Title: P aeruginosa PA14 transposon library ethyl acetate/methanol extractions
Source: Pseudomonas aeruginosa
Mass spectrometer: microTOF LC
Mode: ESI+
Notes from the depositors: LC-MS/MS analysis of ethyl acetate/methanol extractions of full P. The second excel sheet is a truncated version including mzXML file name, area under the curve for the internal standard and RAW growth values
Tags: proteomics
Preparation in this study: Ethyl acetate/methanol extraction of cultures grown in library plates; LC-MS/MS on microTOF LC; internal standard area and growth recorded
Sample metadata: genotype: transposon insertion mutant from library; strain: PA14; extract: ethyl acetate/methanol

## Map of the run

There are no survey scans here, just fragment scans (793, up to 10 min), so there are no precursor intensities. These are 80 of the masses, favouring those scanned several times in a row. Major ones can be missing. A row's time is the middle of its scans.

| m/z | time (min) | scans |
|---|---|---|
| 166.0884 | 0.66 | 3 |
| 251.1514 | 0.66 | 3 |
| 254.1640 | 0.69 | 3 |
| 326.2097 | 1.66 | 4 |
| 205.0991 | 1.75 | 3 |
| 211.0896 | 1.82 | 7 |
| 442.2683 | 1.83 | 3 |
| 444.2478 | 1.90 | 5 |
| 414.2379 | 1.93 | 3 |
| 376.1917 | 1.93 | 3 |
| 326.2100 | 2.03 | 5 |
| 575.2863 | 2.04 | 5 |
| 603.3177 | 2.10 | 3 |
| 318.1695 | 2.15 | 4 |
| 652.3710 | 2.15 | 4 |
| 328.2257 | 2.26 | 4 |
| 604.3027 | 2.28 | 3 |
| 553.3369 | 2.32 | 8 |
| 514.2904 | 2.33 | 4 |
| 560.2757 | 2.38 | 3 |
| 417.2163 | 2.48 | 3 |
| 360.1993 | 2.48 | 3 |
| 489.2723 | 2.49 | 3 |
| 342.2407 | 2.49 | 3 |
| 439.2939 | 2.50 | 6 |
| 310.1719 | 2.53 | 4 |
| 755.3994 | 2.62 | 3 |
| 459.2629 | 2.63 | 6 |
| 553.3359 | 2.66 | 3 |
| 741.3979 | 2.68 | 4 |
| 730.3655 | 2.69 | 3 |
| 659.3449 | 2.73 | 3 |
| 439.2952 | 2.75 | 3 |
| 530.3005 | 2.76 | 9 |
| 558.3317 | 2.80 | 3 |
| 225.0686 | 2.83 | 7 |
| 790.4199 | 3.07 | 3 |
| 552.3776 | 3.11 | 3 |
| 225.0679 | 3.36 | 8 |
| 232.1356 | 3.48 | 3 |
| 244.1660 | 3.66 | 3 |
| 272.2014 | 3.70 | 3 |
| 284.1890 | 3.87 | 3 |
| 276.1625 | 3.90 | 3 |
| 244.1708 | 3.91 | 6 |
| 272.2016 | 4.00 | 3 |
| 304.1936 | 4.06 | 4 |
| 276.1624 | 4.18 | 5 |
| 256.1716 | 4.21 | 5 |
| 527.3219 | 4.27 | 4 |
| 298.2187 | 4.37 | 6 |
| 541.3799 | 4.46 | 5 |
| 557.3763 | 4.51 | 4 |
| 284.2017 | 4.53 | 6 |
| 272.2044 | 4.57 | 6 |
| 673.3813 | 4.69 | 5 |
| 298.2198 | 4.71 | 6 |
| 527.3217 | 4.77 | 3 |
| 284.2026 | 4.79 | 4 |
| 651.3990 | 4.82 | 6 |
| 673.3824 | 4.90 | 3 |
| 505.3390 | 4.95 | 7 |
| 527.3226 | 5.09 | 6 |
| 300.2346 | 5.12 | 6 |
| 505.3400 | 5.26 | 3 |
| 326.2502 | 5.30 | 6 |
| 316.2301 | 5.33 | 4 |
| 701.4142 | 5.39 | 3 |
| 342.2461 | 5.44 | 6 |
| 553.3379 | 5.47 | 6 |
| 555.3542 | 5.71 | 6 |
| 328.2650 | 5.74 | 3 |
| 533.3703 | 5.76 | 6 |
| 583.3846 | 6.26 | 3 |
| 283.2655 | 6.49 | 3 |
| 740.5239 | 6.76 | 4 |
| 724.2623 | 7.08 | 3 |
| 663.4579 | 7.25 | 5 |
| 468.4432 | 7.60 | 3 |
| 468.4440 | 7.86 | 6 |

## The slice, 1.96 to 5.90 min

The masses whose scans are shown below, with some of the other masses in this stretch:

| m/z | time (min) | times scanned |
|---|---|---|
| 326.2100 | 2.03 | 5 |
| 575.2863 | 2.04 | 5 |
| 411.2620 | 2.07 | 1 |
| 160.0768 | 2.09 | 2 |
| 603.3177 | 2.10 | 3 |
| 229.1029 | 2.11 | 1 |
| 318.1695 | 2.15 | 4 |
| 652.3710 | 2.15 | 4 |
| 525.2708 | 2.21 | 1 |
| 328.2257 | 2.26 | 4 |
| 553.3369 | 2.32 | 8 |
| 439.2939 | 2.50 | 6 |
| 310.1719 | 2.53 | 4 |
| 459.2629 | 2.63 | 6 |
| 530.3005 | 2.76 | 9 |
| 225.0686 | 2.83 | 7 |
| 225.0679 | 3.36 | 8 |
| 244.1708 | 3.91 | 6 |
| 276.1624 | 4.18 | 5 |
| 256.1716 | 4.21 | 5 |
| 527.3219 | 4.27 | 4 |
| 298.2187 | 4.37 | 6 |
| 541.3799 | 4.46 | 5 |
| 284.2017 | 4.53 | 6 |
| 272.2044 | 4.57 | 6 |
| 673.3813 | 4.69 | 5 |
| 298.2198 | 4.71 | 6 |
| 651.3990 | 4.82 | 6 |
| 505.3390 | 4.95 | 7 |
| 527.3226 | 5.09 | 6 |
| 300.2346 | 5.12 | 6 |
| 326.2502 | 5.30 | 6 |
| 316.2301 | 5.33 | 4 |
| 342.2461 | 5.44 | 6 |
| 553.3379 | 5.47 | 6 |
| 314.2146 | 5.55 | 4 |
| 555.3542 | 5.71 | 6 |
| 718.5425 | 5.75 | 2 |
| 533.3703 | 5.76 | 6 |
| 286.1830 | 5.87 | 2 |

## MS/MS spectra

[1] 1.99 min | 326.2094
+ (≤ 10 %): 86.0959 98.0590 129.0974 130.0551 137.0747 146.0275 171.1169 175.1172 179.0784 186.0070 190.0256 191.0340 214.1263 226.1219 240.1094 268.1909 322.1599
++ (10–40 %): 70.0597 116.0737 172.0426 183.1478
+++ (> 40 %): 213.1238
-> Best ion formula, uncertain: C16H28N3O4+. Confidence 0.58.
Candidates for C16H27N3O4 [M+H]+, with the chance of each: Ile-Pro-Pro, CCC(C)C(N)C(=O)N1CCCC1C(=O)N1CCCC1C(=O)O 0.39; Leu-Pro-Pro, CC(C)CC(N)C(=O)N1CCCC1C(=O)N1CCCC1C(=O)O 0.11; none of these 0.50
Annotated peaks: 86.0959 C5H12N+; 98.0590 C5H8NO+; 171.1169 C13H15+; 183.1478 C10H19N2O+; 213.1238 C10H17N2O3+; 226.1219 C15H16NO+; 268.1909 C15H26NO3+

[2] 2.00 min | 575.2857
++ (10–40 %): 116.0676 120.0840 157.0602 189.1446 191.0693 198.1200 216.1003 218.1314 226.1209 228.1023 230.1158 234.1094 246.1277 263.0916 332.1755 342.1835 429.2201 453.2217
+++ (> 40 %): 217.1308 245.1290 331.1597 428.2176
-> [M+H]+ of C27H38N6O8; a weak lead is NC(=O)CCC(NC(=O)C1CCCN1C(=O)C1CCCN1C(=O)C(N)Cc1ccccc1)C(=O)NC(CO)C(=O)O or something close to it. Confidence 0.64. Class: Polypeptides. A better scan would help confirm this.
Annotated peaks: 157.0602 C6H9N2O3+; 189.1446 C6H17N6O+; 228.1023 C14H14NO2+; 234.1094 C8H16N3O5+; 245.1290 C14H17N2O2+; 246.1277 C18H16N+

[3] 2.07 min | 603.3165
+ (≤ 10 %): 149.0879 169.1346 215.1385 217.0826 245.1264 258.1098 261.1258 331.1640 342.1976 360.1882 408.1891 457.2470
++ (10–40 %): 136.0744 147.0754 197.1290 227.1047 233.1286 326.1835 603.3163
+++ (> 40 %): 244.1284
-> Ion C29H43N6O8+, likely [M+H]+ of C29H42N6O8; structure open. Confidence 0.74.
Candidates for C29H42N6O8 [M+H]+, with the chance of each: CC(C)C(N)C(=O)N1CCCC1C(=O)NC(Cc1ccc(O)cc1)C(=O)N1CCCC1C(=O)NC(CCC(N)=O)C(=O)O 0.39; CC(C)C(NC(=O)C1CCCN1)C(=O)NC(Cc1ccc(O)cc1)C(=O)NC(CCC(N)=O)C(=O)N1CCCC1C(=O)O (in silico) 0.05; none of these 0.56
Annotated peaks: 147.0754 C5H11N2O3+; 169.1346 C9H17N2O+; 197.1290 C10H17N2O2+; 215.1385 C10H19N2O3+; 233.1286 C13H17N2O2+; 244.1284 C10H18N3O4+; 342.1976 C11H28N5O7+; 457.2470 C24H33N4O5+; 603.3163 precursor

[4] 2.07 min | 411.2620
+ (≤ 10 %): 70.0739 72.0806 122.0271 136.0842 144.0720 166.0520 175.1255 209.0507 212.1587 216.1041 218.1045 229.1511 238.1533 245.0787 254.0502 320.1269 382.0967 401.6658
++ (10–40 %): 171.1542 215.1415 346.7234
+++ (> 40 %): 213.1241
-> Ion C20H35N4O5+, likely [M+H]+ of C20H34N4O5; structure open. A better scan would help confirm this. Confidence 0.75.
Candidates for C20H34N4O5 [M+H]+, with the chance of each: CC(C)C(N)C(=O)NC(C(=O)N1CCCC1C(=O)N1CCCC1C(=O)O)C(C)C 0.28; CC(C)C(N)C(=O)N1CCCC1C(=O)OC(=O)C1CCCN1C(=O)C(N)C(C)C 0.06; Pro-Val-Val-Pro, CC(C)C(NC(=O)C1CCCN1)C(=O)NC(C(=O)N1CCCC1C(=O)O)C(C)C 0.03; none of these 0.63
Annotated peaks: 72.0806 C4H10N+; 213.1241 C10H17N2O3+; 216.1041 C13H14NO2+; 238.1533 C12H20N3O2+

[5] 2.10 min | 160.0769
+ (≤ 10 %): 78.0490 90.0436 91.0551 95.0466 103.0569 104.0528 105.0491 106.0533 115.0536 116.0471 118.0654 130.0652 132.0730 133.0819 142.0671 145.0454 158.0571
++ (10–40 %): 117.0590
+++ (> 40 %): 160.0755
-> Ion C10H10NO+, likely [M+H]+ of C10H9NO; structure open. Confidence 0.80.
Candidates for C10H9NO [M+H]+, with the chance of each: 1-methyl-2-quinolinone, Cn1c(=O)ccc2ccccc21 0.20; Drinidene, NC=C1Cc2ccccc2C1=O 0.05; none of these 0.75
Annotated peaks: 91.0551 C7H7+; 115.0536 C9H7+; 118.0654 C8H8N+; 130.0652 C9H8N+; 160.0755 precursor

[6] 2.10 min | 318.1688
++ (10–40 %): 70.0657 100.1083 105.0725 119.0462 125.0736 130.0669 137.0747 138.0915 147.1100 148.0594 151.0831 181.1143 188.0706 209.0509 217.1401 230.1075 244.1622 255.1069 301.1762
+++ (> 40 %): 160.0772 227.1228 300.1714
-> Best ion formula, uncertain: C18H24NO4+. A better scan would help confirm this. Much of the strong signal is not assigned to this ion.

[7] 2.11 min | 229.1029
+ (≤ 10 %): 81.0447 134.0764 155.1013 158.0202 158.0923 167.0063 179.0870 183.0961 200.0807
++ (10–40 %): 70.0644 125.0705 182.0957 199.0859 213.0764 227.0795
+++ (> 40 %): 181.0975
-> Ion C10H17N2O2S+, likely [M+H]+ of C10H16N2O2S; structure open. A better scan would help confirm this. Confidence 0.84.
Candidates for C10H16N2O2S [M+H]+, with the chance of each: cyclo(methionylpropyl), CSCCC1NC(=O)C2CCCN2C1=O 0.47; none of these 0.53
Annotated peaks: 70.0644 C4H8N+; 81.0447 C4H5N2+; 125.0705 C6H9N2O+; 181.0975 C9H13N2O2+

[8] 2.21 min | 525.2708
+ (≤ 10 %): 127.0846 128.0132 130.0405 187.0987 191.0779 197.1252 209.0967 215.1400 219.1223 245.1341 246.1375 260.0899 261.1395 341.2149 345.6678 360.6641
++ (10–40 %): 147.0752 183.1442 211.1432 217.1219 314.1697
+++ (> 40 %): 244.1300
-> Ion C23H37N6O8+, likely [M+H]+ of C23H36N6O8; structure open. Confidence 0.81. Class: Polypeptides. A better scan would help confirm this.
Annotated peaks: 130.0405 C7H4N3+; 147.0752 C5H11N2O3+; 187.0987 C10H11N4+; 191.0779 C5H11N4O4+; 197.1252 C5H17N4O4+; 209.0967 C15H13O+; 211.1432 C11H19N2O2+; 215.1400 C10H19N2O3+; 244.1300 C10H18N3O4+; 246.1375 C12H16N5O+; 261.1395 C18H17N2+

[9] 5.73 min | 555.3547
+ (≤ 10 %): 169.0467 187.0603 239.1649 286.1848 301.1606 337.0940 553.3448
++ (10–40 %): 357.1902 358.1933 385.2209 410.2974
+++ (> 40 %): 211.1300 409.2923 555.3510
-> [M+Na]+ of C28H52O9; a weak lead is CCCCCCCCCC(CC(=O)O)OC(=O)CC(CCCCCCC)OC1OC(C)C(O)C(O)C1O or something close to it. Confidence 0.52. Class: Fatty Acyls.
Candidates for C28H52O9 [M+Na]+, with the chance of each: CCCCCCCCCC(CC(=O)O)OC(=O)CC(CCCCCCC)OC1OC(C)C(O)C(O)C1O 0.40; CCCCCCCCCC(CC(=O)OC(CCCCCCC)CC(=O)O)OC1OC(C)C(O)C(O)C1O 0.15; none of these 0.45
Annotated peaks: 169.0467 C6H10NaO4+; 187.0603 C8H11O5+; 211.1300 C10H20NaO3+; 239.1649 C14H23O3+; 409.2923 C22H42NaO5+

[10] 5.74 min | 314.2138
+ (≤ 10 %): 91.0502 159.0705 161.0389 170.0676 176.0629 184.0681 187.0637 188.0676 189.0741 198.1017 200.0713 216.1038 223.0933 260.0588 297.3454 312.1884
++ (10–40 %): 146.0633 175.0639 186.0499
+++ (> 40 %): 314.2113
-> Best ion formula, uncertain: C20H28NO2+. A better scan would help confirm this.

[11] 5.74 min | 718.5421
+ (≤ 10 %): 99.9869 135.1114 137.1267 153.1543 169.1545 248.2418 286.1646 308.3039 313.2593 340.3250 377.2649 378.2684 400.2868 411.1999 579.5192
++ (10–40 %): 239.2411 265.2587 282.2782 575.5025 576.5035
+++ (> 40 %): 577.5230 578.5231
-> Probably PE 34:1, C39H76NO8P, as [M+H]+. Confidence 0.72.
Annotated peaks: 282.2782 C18H36NO+; 286.1646 C14H24NO5+; 377.2649 C23H37O4+; 400.2868 C18H43NO6P+; 575.5025 C37H67O4+; 577.5230 C37H69O4+; 578.5231 C33H73NO4P+

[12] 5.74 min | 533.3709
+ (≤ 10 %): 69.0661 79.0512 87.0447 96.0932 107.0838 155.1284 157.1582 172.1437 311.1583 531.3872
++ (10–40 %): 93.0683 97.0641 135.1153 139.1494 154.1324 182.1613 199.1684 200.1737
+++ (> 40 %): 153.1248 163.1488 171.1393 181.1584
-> Elutes with scan 9, and together they fit one molecule, C28H52O9, as [M+Na]+ there and [M+H]+ here. Going by this scan only: [M+H]+ of C28H52O9; a weak lead is CCCCCCCCCC(CC(=O)OC(CCCCCCC)CC(=O)O)OC1OC(C)C(O)C(O)C1O or something close to it. Confidence 0.52.
Candidates for C28H52O9 [M+H]+, with the chance of each: CCCCCCCCCC(CC(=O)OC(CCCCCCC)CC(=O)O)OC1OC(C)C(O)C(O)C1O 0.26; CCCCCCCCCC(CC(=O)O)OC(=O)CC(CCCCCCC)OC1OC(C)C(O)C(O)C1O 0.18; none of these 0.56
Annotated peaks: 87.0447 C4H7O2+; 93.0683 C7H9+; 97.0641 C6H9O+; 107.0838 C8H11+; 135.1153 C10H15+; 139.1494 C10H19+; 157.1582 C10H21O+; 163.1488 C12H19+; 171.1393 C10H19O2+; 181.1584 C12H21O+; 199.1684 C12H23O2+

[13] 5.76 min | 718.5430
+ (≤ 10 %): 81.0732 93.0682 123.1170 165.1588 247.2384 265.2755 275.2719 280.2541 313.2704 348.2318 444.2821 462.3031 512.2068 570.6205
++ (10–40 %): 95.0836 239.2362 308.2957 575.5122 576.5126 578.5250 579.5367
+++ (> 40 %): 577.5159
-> Probably PE 34:1, C39H76NO8P, as [M+H]+. Confidence 0.72.
Annotated peaks: 93.0682 C7H9+; 95.0836 C7H11+; 123.1170 C9H15+; 239.2362 C16H31O+; 275.2719 C20H35+; 308.2957 C20H38NO+; 313.2704 C19H37O3+; 576.5126 C33H71NO4P+; 577.5159 C37H69O4+; 578.5250 C33H73NO4P+; 579.5367 C37H71O4+

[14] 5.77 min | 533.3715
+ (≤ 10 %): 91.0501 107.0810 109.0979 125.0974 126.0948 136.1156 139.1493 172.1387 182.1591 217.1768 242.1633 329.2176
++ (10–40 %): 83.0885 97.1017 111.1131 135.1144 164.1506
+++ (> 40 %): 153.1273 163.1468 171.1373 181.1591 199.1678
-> Appears at about the same time as scan 9, and together they fit one molecule, C28H52O9, as [M+Na]+ there and [M+H]+ here. From this scan alone: [M+H]+ of C28H52O9; a weak lead is CCCCCCCCCC(CC(=O)OC(CCCCCCC)CC(=O)O)OC1OC(C)C(O)C(O)C1O or something close to it. Confidence 0.52. Class: Fatty Acyls. A better scan would help confirm this.
Candidates for C28H52O9 [M+H]+, with the chance of each: CCCCCCCCCC(CC(=O)OC(CCCCCCC)CC(=O)O)OC1OC(C)C(O)C(O)C1O 0.24; CCCCCCCCCC(CC(=O)O)OC(=O)CC(CCCCCCC)OC1OC(C)C(O)C(O)C1O 0.17; none of these 0.59
Annotated peaks: 97.1017 C7H13+; 125.0974 C8H13O+; 139.1493 C10H19+; 153.1273 C10H17O+; 163.1468 C12H19+; 171.1373 C10H19O2+; 181.1591 C12H21O+; 199.1678 C12H23O2+

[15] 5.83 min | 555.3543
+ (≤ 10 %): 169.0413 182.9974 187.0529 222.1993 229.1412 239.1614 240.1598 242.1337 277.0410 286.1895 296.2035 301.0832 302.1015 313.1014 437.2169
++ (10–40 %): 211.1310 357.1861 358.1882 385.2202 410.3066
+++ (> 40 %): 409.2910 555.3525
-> [M+Na]+ of C28H52O9; a weak lead is CCCCCCCCCC(CC(=O)O)OC(=O)CC(CCCCCCC)OC1OC(C)C(O)C(O)C1O or something close to it. Confidence 0.51. Class: Fatty Acyls.
Candidates for C28H52O9 [M+Na]+, with the chance of each: CCCCCCCCCC(CC(=O)O)OC(=O)CC(CCCCCCC)OC1OC(C)C(O)C(O)C1O 0.41; CCCCCCCCCC(CC(=O)OC(CCCCCCC)CC(=O)O)OC1OC(C)C(O)C(O)C1O 0.14; none of these 0.45
Annotated peaks: 357.1861 C16H30NaO7+; 409.2910 C22H42NaO5+; 555.3525 precursor

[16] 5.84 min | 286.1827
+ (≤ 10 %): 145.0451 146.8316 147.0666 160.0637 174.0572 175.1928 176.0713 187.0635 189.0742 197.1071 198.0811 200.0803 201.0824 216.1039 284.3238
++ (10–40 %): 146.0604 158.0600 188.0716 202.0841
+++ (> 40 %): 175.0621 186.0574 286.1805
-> Ion C18H24NO2+, likely [M+H]+ of C18H23NO2; structure open. Confidence 0.93. Class: Quinolines and derivatives.
Annotated peaks: 146.0604 C9H8NO+; 158.0600 C10H8NO+; 176.0713 C10H10NO2+; 188.0716 C11H10NO2+; 202.0841 C12H12NO2+; 216.1039 C13H14NO2+

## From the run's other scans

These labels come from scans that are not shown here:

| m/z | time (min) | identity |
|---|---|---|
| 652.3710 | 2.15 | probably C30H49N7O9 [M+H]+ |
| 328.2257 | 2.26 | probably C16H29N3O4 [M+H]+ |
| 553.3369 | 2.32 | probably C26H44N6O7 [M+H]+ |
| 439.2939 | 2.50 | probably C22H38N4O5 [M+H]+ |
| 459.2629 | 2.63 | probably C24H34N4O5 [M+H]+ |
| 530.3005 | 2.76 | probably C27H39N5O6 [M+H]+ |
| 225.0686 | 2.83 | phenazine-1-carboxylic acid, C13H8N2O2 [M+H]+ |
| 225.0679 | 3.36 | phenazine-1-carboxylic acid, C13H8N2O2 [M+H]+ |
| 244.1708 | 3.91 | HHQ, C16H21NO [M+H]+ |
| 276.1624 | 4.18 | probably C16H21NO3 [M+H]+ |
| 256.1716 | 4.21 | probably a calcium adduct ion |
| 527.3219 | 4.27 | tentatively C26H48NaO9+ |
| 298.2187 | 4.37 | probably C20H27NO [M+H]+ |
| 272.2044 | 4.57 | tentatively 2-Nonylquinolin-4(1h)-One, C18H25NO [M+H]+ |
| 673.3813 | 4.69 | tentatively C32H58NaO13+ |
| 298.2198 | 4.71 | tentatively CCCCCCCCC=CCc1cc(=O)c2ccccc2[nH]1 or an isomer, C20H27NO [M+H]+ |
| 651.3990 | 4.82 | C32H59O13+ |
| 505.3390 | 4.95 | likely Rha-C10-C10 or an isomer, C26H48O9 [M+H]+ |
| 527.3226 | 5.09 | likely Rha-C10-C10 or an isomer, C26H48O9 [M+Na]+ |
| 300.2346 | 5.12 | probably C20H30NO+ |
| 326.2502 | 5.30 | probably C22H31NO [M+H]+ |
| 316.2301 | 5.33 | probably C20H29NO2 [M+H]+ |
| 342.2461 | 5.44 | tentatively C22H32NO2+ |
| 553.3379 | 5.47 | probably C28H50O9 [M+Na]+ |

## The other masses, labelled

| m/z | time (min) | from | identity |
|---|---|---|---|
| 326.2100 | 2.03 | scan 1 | tentatively C16H28N3O4+ |
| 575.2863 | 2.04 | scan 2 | tentatively NC(=O)CCC(NC(=O)C1CCCN1C(=O)C1CCCN1C(=O)C(N)Cc1ccccc1)C(=O)NC(CO)C(=O)O or an isomer, C27H38N6O8 [M+H]+ |
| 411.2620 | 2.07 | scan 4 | probably C20H34N4O5 [M+H]+ |
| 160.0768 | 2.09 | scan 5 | probably C10H9NO [M+H]+ |
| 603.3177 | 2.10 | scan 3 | probably C29H42N6O8 [M+H]+ |
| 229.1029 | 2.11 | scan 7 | probably C10H16N2O2S [M+H]+ |
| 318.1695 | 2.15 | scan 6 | tentatively C18H24NO4+ (the spectrum may be mixed) |
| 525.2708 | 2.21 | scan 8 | probably C23H36N6O8 [M+H]+ |
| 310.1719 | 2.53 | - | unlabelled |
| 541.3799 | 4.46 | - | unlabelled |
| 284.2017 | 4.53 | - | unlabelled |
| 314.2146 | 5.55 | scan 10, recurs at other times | tentatively C20H28NO2+ (perhaps background, or a peak's tail) |
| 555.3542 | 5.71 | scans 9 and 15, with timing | tentatively CCCCCCCCCC(CC(=O)O)OC(=O)CC(CCCCCCC)OC1OC(C)C(O)C(O)C1O or an isomer, C28H52O9 [M+Na]+, though it may just be [M+Na]+ of the molecule that gives 533.3703 (C28H52O9) |
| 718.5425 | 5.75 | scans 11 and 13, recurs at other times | likely PE 34:1, C39H76NO8P [M+H]+ (perhaps background, or a peak's tail) |
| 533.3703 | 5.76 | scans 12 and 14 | tentatively CCCCCCCCCC(CC(=O)OC(CCCCCCC)CC(=O)O)OC1OC(C)C(O)C(O)C1O or an isomer, C28H52O9 [M+H]+ |
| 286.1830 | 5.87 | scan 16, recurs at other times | probably C18H23NO2 [M+H]+ (perhaps background, or a peak's tail) |